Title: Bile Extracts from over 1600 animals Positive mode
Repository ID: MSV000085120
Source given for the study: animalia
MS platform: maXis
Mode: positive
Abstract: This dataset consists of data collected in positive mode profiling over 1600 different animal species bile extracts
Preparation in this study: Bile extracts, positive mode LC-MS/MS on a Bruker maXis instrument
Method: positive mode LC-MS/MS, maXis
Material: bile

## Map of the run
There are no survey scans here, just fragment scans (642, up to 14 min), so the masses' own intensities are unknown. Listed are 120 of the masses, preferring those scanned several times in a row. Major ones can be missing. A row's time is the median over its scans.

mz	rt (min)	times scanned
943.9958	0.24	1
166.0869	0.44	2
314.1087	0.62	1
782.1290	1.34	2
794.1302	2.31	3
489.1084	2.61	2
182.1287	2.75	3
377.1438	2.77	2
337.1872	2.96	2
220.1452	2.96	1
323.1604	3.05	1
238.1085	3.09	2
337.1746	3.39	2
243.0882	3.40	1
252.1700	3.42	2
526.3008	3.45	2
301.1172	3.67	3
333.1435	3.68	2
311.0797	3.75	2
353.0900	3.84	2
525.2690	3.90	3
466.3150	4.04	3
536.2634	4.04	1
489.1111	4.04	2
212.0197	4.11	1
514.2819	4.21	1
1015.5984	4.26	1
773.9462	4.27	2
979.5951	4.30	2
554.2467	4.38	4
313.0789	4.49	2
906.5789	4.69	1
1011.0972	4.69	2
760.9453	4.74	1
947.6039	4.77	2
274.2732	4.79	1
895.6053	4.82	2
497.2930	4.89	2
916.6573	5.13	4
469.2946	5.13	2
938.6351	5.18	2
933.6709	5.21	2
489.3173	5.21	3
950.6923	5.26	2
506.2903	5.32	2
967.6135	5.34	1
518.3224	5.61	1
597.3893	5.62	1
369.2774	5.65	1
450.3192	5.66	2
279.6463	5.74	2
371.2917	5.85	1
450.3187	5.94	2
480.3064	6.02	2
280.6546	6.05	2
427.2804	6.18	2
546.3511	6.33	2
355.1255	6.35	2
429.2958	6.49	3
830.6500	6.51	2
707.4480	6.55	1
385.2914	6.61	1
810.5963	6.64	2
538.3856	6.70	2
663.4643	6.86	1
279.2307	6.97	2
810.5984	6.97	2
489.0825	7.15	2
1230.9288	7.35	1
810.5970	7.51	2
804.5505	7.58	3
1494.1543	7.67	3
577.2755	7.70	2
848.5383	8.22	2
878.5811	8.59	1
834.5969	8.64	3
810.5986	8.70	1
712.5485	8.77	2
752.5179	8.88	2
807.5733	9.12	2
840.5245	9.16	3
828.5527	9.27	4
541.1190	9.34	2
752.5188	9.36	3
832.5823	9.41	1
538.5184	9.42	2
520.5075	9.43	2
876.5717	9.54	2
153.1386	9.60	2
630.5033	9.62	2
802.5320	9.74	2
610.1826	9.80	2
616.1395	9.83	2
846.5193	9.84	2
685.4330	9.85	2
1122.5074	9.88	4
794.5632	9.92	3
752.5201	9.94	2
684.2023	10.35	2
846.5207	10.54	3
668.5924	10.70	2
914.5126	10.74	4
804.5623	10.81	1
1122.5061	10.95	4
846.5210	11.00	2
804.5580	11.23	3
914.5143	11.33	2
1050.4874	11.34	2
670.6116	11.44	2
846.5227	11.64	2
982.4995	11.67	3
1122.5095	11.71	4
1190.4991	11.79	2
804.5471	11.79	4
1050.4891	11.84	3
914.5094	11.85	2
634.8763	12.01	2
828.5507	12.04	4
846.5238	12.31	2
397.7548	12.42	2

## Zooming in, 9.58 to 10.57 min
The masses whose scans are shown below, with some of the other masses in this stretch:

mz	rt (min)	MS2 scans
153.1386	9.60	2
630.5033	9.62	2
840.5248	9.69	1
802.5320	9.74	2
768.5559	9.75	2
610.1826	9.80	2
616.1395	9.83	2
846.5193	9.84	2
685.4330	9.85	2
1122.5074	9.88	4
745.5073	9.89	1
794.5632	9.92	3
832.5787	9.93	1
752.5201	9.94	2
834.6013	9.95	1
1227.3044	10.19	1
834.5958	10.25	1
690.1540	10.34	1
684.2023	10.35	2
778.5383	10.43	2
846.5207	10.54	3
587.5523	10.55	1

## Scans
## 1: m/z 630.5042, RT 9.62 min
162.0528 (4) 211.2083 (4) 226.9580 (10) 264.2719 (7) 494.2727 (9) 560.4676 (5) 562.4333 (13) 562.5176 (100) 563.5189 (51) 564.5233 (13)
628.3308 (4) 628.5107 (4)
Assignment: Likely inorganic or metal-containing ion.

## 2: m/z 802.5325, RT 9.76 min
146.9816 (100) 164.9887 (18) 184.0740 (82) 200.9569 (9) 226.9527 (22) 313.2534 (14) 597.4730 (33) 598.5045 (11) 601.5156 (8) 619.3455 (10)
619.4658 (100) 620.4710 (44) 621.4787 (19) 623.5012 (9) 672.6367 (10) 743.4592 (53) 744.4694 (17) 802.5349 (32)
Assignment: Tentatively the lipid PC 38:8 (C46H76NO8P, [M+H]+).
Assigned peaks:
  313.2534: C22H33O+
  601.5156: C39H69O4+
  743.4592: C43H68O8P+ (C3H9N lost)
  744.4694: C43H69O8P+•
  802.5349: C46H77NO8P+ (precursor)

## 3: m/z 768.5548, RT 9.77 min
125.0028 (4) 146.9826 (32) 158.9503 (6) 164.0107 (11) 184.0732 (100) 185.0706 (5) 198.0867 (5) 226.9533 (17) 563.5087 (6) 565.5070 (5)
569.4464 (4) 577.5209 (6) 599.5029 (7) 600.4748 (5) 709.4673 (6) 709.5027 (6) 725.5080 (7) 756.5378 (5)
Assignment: Likely formula C43H78NO8P ([M+H]+, ion C43H79NO8P+). Class: Glycerophospholipids.
Assigned peaks:
  164.0107: C4H7NO4P+
  184.0732: C5H15NO4P+
  599.5029: C39H67O4+ (C4H12NO4P lost)
  725.5080: C41H74O8P+ (C2H5N lost)

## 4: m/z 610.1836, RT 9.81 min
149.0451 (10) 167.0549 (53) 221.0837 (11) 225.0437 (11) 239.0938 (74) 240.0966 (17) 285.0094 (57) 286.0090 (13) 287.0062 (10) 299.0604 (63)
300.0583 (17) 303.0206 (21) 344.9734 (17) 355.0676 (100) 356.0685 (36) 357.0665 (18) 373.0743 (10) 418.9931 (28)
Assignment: Likely siloxane background ion.

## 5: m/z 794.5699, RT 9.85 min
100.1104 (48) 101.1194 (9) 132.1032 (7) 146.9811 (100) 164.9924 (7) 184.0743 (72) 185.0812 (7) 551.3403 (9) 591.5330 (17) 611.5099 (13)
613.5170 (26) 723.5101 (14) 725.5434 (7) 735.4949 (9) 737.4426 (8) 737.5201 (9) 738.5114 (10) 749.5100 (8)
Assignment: Ion formula probably C45H81NO8P+.

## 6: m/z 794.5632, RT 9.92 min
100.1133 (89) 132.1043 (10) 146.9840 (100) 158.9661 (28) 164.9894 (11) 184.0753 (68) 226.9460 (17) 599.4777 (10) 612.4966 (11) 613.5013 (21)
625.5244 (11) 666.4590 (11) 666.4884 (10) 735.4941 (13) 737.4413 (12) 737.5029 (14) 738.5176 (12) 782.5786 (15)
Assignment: Ion formula probably C45H81NO8P+. A better scan would help confirm this.
Assigned peaks:
  146.9840: C4H4O4P+
  184.0753: C12H10NO+
  666.4590: C38H67O7P+•
  735.4941: C42H72O8P+ (C3H9N lost)
  737.5029: C41H72NO8P+•

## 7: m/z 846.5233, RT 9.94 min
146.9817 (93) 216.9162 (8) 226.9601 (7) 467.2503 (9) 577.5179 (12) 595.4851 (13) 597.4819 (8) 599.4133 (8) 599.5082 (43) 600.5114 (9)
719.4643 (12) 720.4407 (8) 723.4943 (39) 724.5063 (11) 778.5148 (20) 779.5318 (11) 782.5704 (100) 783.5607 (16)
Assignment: Ion formula probably C45H78NNaO10P+. Another ion of the same compound would help confirm this.
Assigned peaks:
  146.9817: C2H5NaO4P+
  226.9601: C4H4O9P+

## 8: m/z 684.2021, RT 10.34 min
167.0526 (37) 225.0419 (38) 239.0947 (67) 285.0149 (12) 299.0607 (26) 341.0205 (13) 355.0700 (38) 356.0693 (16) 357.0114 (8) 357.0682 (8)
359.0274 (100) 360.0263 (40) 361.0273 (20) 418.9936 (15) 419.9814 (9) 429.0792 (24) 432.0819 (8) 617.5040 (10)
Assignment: Likely siloxane background ion. A better scan would help confirm this.

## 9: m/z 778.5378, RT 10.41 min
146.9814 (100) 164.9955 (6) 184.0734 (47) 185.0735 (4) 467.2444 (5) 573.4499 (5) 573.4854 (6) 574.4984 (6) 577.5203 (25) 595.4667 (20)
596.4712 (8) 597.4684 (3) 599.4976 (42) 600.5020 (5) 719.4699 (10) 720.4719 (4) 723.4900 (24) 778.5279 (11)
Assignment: Ion formula probably C44H77NO8P+. Class: Glycerophospholipids. A better scan would help confirm this.
Assigned peaks:
  164.9955: C4H6O5P+
  184.0734: C5H15NO4P+
  573.4499: C36H61O5+
  573.4854: C37H65O4+
  577.5203: C37H69O4+
  723.4900: C41H72O8P+ (C3H5N lost)
  778.5279: C44H77NO8P+ (precursor)

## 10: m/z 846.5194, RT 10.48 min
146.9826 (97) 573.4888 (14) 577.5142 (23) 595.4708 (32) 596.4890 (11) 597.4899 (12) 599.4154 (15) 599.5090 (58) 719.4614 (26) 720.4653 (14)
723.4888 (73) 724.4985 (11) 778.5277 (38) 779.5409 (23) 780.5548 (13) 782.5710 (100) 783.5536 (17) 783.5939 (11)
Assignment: Ion formula probably C45H78NNaO10P+. Another ion of the same compound would help confirm this.

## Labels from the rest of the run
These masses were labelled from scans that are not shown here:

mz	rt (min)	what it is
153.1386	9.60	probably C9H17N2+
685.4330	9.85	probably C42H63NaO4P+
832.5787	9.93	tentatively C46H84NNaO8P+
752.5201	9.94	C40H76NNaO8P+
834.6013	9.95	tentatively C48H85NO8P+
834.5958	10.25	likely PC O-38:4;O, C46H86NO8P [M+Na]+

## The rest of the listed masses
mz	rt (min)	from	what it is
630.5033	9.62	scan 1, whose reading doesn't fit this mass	unassigned
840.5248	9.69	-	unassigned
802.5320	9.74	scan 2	tentatively PC 38:8, C46H76NO8P [M+H]+
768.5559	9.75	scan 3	probably C43H78NO8P [M+H]+
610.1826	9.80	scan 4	probably a siloxane background ion
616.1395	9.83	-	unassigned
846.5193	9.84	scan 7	tentatively C45H78NNaO10P+
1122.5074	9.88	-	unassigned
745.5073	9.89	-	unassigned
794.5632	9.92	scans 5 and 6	tentatively C45H81NO8P+
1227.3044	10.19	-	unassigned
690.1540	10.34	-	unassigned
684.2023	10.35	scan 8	probably a siloxane background ion
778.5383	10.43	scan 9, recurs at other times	tentatively C44H77NO8P+ (perhaps background, or a peak's tail)
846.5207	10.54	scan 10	tentatively C45H78NNaO10P+
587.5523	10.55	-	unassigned